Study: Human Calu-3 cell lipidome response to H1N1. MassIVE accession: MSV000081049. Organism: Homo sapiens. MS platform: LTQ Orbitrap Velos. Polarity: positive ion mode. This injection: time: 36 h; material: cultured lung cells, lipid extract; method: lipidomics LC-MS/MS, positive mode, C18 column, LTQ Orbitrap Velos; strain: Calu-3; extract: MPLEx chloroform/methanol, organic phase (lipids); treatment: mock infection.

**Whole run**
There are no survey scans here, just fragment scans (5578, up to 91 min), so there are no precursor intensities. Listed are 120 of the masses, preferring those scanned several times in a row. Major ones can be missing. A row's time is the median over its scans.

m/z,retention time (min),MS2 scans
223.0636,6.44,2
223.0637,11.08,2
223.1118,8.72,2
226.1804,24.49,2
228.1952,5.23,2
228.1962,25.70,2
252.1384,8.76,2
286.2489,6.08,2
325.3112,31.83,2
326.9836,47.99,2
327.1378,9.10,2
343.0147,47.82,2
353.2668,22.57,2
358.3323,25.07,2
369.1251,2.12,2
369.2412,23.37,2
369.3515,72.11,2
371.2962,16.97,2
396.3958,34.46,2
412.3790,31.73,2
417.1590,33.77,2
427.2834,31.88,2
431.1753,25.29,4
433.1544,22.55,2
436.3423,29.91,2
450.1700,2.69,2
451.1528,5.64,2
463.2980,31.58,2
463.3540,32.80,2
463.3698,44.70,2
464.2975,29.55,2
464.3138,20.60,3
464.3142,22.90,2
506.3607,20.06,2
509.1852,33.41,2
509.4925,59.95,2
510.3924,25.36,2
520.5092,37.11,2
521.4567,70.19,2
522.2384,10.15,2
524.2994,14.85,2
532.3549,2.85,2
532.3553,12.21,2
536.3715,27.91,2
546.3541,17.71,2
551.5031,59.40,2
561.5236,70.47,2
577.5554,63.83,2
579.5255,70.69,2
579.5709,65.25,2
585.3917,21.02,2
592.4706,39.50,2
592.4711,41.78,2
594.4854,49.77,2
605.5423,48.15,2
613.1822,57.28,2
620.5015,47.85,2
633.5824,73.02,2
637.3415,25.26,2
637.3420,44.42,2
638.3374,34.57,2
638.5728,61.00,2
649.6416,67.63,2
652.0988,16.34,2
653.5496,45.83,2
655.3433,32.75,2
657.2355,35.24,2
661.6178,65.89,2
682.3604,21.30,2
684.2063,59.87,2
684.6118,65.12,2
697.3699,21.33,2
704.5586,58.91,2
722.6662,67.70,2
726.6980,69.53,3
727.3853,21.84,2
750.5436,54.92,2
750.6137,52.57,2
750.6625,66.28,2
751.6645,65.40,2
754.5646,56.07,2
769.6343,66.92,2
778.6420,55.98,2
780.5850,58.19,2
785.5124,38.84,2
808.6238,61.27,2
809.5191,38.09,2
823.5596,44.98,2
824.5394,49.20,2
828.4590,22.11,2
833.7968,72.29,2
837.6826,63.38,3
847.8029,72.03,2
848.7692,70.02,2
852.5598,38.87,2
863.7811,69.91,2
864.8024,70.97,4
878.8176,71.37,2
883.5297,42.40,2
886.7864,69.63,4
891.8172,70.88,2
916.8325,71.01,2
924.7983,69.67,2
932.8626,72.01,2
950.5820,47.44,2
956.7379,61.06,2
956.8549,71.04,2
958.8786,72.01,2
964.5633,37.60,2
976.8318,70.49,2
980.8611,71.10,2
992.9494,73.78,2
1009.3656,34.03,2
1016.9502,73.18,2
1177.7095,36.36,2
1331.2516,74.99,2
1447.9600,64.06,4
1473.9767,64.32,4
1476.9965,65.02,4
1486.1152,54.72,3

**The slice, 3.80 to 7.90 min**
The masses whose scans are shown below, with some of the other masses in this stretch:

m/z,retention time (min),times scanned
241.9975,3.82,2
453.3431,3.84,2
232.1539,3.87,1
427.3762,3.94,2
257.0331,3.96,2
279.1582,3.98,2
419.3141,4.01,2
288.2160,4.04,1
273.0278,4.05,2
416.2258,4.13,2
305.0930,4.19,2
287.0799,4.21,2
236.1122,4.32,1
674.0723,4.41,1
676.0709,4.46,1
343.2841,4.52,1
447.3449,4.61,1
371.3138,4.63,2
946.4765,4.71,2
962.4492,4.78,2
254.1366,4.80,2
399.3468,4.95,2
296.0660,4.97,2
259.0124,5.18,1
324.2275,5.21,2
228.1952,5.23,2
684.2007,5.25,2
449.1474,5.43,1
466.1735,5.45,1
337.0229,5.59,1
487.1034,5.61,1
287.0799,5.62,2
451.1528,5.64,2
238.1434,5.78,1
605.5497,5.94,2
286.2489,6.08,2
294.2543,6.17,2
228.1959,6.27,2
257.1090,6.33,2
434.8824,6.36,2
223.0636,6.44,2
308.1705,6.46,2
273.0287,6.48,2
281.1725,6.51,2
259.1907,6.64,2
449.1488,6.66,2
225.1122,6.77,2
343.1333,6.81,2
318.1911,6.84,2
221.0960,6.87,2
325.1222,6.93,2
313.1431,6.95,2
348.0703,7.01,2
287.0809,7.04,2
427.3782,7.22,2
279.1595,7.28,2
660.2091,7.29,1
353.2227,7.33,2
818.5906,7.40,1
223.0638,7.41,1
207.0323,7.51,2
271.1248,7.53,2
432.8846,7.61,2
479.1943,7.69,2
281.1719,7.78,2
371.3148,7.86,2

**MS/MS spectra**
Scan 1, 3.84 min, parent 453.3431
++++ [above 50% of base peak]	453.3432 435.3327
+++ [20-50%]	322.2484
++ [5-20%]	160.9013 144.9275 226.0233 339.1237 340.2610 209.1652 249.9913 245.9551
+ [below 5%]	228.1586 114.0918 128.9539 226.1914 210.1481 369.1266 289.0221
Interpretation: Likely formula C24H44N4O4 ([M+H]+, ion C24H45N4O4+).
Peak assignments: 453.3432: C24H45N4O4+ (precursor); 435.3327: C24H43N4O3+ (loss of H2O); 322.2484: C18H32N3O2+; 209.1652: C12H21N2O+; 114.0918: C6H12NO+

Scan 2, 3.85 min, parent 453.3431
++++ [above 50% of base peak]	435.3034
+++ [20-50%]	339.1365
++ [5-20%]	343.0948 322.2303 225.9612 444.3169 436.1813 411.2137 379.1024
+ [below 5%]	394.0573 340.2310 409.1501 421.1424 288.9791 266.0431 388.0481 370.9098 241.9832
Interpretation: The ion is C24H45N4O4+. A better scan would help confirm this. Much of the strong signal is not assigned to this ion.

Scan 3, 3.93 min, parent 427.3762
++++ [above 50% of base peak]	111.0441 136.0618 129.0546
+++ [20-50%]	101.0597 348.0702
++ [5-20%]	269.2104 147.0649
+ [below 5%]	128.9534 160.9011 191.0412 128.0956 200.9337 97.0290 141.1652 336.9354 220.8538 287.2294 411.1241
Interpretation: Small ions: 136.0618 C5H6N5+, 129.0546 C6H9O3+, 111.0441 C6H7O2+, 101.0597 C5H9O2+.

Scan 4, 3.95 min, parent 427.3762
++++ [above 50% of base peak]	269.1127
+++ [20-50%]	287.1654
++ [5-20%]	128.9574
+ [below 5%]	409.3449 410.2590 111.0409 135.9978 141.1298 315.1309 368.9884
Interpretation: Tentative composition C26H51O4+. A better scan would help confirm this. Much of the strong signal is not assigned to this ion.

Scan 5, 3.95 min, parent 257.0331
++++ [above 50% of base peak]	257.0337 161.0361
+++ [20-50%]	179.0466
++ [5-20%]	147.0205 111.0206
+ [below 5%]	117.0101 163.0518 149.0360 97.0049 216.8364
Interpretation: Likely formula C7H14O6P2 ([M+H]+, ion C7H15O6P2+).
Ranked candidates for C7H14O6P2 [M+H]+: COP1OCC2(CO1)COP(OC)OC2, p=10%; CP1(=O)OCC2(CO1)COP(C)(=O)OC2, p=10%; COC1OP(OC)OCC12COPOC2, p=5%; something else, p=75%
Peak assignments: 257.0337: C7H15O6P2+ (precursor); 163.0518: C6H12O3P+ (loss of CH3O3P); 161.0361: C6H10O3P+ (loss of CH5O3P); 149.0360: C5H10O3P+; 147.0205: C5H8O3P+; 111.0206: C2H8O3P+; 97.0049: CH6O3P+

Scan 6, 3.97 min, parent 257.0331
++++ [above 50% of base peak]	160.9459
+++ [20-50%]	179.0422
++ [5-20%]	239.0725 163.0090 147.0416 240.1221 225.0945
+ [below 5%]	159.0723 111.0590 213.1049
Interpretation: The ion is C7H15O6P2+. A better scan would help confirm this. Much of the strong signal is not assigned to this ion.

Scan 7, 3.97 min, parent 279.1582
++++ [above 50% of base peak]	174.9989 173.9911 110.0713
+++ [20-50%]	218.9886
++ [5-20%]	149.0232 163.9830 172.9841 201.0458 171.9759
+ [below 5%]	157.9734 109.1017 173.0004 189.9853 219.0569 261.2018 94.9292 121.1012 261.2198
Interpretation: Tentative composition C16H23O4+.

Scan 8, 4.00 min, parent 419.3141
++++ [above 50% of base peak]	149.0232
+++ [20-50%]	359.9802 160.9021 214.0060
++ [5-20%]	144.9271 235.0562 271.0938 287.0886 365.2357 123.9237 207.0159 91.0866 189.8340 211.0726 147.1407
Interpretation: Tentative composition C26H43O4+. A better scan would help confirm this.

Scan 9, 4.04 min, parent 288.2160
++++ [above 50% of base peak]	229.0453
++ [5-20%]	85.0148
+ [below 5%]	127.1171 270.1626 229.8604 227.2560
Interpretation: Tentative composition C15H30NO4+. A better scan would help confirm this. Much of the strong signal is not assigned to this ion.

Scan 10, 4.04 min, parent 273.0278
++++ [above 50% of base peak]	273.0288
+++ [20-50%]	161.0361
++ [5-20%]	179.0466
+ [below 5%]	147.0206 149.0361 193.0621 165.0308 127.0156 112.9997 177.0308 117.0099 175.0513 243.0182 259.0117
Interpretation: Reads as metal adduct ion.

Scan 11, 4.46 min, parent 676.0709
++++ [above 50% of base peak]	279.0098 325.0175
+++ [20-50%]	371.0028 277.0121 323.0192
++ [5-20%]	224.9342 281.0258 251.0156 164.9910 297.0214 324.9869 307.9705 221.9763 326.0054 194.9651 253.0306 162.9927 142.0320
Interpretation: No annotation.

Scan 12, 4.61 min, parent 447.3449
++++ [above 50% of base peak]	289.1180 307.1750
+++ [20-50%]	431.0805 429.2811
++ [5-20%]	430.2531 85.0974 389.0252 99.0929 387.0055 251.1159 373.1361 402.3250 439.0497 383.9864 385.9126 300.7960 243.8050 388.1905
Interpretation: Tentative composition C28H47O4+. A better scan would help confirm this. Much of the strong signal is not assigned to this ion.

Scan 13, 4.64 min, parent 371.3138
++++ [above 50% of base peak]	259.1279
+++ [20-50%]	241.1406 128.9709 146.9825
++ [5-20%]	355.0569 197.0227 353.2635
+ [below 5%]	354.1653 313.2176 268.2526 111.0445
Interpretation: Tentative composition C22H43O4+. A better scan would help confirm this. Much of the strong signal is not assigned to this ion.

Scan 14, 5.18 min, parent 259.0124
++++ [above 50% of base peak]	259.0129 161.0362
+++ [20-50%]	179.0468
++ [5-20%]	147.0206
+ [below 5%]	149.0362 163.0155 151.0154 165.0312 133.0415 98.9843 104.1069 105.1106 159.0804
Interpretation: Reads as metal adduct ion.

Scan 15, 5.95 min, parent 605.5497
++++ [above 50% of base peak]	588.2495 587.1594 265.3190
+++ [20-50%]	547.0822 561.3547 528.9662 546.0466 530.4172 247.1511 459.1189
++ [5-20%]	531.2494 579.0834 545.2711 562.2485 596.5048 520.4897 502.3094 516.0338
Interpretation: The ion is C39H73O4+. A better scan would help confirm this.

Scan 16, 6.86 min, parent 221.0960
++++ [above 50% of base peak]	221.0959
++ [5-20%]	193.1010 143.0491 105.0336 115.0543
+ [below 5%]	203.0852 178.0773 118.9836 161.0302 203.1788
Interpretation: The ion is C16H13O+.
Peak assignments: 221.0959: C16H13O+ (precursor); 203.0852: C16H11+ (loss of H2O); 193.1010: C15H13+ (loss of CO); 143.0491: C10H7O+ (loss of C6H6); 115.0543: C9H7+; 105.0336: C7H5O+

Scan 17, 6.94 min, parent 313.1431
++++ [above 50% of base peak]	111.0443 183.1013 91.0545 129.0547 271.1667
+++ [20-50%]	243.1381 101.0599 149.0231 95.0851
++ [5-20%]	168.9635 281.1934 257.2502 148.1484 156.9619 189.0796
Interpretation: Tentative composition C19H21O4+.
Peak assignments: 243.1381: C16H19O2+ (loss of C3H2O2); 183.1013: C10H15O3+; 149.0231: C8H5O3+; 129.0547: C6H9O3+; 111.0443: C6H7O2+; 101.0599: C5H9O2+; 95.0851: C7H11+; 91.0545: C7H7+

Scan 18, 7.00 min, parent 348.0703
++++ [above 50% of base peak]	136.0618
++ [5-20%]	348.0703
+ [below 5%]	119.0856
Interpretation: [M+H]+ of C10H14N5O7P; a weak lead is adenosine 5'-monophosphate, Nc1ncnc2c1ncn2C1OC(COP(=O)(O)O)C(O)C1O or something close to it.
Ranked candidates for C10H14N5O7P [M+H]+: adenosine 5'-monophosphate, Nc1ncnc2c1ncn2C1OC(COP(=O)(O)O)C(O)C1O, p=48%; 2'-Adenylic acid, Nc1ncnc2c1ncn2C1OC(CO)C(O)C1OP(=O)(O)O, p=7%; 3'-AMP, Nc1ncnc2c1ncn2C1OC(CO)C(OP(=O)(O)O)C1O, p=5%; Alpha-adenosine monophosphate, Nc1ncnc2ncn(C3OC(COP(=O)(O)O)C(O)C3O)c12, p=3%; something else, p=37%
Peak assignments: 348.0703: C10H15N5O7P+ (precursor); 136.0618: C5H6N5+

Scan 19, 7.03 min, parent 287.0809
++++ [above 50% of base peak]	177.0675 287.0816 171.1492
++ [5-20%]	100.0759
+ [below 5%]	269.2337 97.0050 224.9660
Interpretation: Likely formula C9H20O6P2 ([M+H]+, ion C9H21O6P2+).
Ranked candidates for C9H20O6P2 [M+H]+: CCC1(COP(C)(=O)OC)COP(C)(=O)OC1, p=43%; CCC1(COP(C)(=O)CO)COP(C)(=O)OC1, p=13%; COP1(=O)OC(C)(P(=O)(OC)OC)CC1(C)C, p=6%; something else, p=38%
Peak assignments: 287.0816: C9H21O6P2+ (precursor); 177.0675: C7H14O3P+

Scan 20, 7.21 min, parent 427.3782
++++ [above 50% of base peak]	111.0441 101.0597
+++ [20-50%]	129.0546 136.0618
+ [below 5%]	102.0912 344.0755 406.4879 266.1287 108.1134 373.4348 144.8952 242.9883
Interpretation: Likely formula C26H50O4 ([M+H]+, ion C26H51O4+). Class: Fatty Acyls.
Ranked candidates for C26H50O4 [M+H]+: bis(8-methylnonyl) hexanedioate, CC(C)CCCCCCCOC(=O)CCCCC(=O)OCCCCCCCC(C)C, p=21%; didecyl hexanedioate, CCCCCCCCCCOC(=O)CCCCC(=O)OCCCCCCCCCC, p=8%; bis(5-methyl-2-propan-2-ylhexyl) hexanedioate, CC(C)CCC(COC(=O)CCCCC(=O)OCC(CCC(C)C)C(C)C)C(C)C, p=3%; something else, p=68%
Peak assignments: 129.0546: C6H9O3+; 111.0441: C6H7O2+; 101.0597: C5H9O2+

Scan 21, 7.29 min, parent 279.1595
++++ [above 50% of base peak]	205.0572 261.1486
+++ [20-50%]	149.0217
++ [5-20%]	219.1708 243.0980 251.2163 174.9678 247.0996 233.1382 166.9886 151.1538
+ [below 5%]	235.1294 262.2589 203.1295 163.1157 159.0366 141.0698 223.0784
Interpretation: Tentative composition C16H23O4+. Much of the strong signal is not assigned to this ion.

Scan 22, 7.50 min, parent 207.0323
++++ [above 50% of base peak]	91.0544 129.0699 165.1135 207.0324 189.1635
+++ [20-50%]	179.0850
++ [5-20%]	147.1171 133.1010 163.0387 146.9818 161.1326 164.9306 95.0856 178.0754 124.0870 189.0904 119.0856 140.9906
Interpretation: Small ions: 91.0544 C7H7+.

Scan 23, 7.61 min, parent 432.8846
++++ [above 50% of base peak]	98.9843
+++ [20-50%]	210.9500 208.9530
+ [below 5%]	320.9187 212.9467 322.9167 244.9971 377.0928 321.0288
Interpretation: Reads as inorganic or metal-containing ion.

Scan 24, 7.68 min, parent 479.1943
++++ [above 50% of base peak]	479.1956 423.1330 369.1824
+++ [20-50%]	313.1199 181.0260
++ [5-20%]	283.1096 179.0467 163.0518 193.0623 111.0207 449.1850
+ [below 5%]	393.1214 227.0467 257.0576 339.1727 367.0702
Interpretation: Tentative composition C21H37O8P2+.
Peak assignments: 479.1956: C21H37O8P2+ (precursor); 449.1850: C20H35O7P2+ (loss of CH2O); 423.1330: C17H29O8P2+ (loss of C4H8); 393.1214: C16H27O7P2+ (loss of C5H10O); 369.1824: C19H30O5P+; 313.1199: C15H22O5P+; 283.1096: C14H20O4P+; 227.0467: C10H12O4P+; 193.0623: C7H14O4P+; 181.0260: C5H10O5P+; 179.0467: C6H12O4P+; 163.0518: C6H12O3P+; 111.0207: C2H8O3P+

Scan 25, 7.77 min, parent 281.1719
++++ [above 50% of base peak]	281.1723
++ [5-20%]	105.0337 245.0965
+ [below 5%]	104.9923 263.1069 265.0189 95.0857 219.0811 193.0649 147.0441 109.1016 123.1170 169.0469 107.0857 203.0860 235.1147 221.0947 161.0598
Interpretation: Small ions: 123.1170 C9H15+, 109.1016 C8H13+, 95.0857 C7H11+.

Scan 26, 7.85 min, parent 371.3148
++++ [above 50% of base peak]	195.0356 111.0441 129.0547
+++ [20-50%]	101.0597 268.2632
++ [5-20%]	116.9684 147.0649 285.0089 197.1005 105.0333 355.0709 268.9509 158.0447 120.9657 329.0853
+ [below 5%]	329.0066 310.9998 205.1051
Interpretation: The ion is C22H43O4+. Class: Fatty Acyls.
Peak assignments: 147.0649: C6H11O4+; 129.0547: C6H9O3+; 111.0441: C6H7O2+; 105.0333: C7H5O+; 101.0597: C5H9O2+

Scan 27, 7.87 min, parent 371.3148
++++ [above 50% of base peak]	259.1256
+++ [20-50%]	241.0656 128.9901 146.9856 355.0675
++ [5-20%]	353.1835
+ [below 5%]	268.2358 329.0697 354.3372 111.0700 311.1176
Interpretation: The ion is C22H43O4+. A better scan would help confirm this. Much of the strong signal is not assigned to this ion.

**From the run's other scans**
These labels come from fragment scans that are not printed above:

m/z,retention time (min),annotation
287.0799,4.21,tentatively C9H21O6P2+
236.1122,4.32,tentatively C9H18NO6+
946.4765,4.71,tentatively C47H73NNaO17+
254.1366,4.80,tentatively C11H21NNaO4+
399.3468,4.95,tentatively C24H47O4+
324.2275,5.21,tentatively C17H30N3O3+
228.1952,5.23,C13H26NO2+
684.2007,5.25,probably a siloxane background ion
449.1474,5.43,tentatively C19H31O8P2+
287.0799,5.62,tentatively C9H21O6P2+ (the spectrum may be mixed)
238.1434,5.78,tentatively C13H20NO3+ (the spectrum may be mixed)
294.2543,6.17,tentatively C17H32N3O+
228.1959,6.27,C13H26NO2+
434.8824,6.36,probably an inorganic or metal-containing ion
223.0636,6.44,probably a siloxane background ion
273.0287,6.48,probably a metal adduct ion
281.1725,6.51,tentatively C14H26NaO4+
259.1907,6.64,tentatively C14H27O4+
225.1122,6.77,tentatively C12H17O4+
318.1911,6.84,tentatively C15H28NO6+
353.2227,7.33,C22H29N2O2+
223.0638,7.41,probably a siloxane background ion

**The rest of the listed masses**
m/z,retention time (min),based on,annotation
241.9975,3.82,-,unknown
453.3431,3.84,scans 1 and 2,probably C24H44N4O4 [M+H]+
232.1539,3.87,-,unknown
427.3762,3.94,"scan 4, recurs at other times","tentatively C26H51O4+ (the spectrum may be mixed) (perhaps background, or a peak's tail)"
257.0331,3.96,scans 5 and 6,probably C7H14O6P2 [M+H]+
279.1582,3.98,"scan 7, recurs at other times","tentatively C16H23O4+ (perhaps background, or a peak's tail)"
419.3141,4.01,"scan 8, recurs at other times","tentatively C26H43O4+ (perhaps background, or a peak's tail)"
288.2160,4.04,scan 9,tentatively C15H30NO4+ (the spectrum may be mixed)
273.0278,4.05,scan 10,probably a metal adduct ion
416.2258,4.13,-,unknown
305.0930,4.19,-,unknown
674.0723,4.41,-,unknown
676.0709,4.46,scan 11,unknown
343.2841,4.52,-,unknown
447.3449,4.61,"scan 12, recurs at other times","tentatively C28H47O4+ (the spectrum may be mixed) (perhaps background, or a peak's tail)"
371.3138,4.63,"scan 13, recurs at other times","tentatively C22H43O4+ (the spectrum may be mixed) (perhaps background, or a peak's tail)"
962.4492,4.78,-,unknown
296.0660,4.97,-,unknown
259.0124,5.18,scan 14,probably a metal adduct ion
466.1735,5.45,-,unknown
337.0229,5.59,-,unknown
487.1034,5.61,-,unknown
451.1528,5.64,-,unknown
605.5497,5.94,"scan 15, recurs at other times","probably C39H73O4+ (perhaps background, or a peak's tail)"
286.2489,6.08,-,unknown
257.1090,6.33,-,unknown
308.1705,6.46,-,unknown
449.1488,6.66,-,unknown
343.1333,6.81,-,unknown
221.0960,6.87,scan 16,C16H13O+
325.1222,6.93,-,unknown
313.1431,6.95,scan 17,tentatively C19H21O4+
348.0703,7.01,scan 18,"tentatively adenosine 5'-monophosphate or an isomer, C10H14N5O7P [M+H]+"
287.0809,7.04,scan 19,probably C9H20O6P2 [M+H]+
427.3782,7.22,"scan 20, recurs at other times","probably C26H50O4 [M+H]+ (perhaps background, or a peak's tail)"
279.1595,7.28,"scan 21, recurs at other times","tentatively C16H23O4+ (the spectrum may be mixed) (perhaps background, or a peak's tail)"
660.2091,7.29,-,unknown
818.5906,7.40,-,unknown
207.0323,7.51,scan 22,unknown
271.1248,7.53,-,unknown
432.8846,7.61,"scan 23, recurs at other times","probably an inorganic or metal-containing ion (perhaps background, or a peak's tail)"
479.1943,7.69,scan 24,tentatively C21H37O8P2+
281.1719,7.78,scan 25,unknown
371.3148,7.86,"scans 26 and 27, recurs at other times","C22H43O4+ (perhaps background, or a peak's tail)"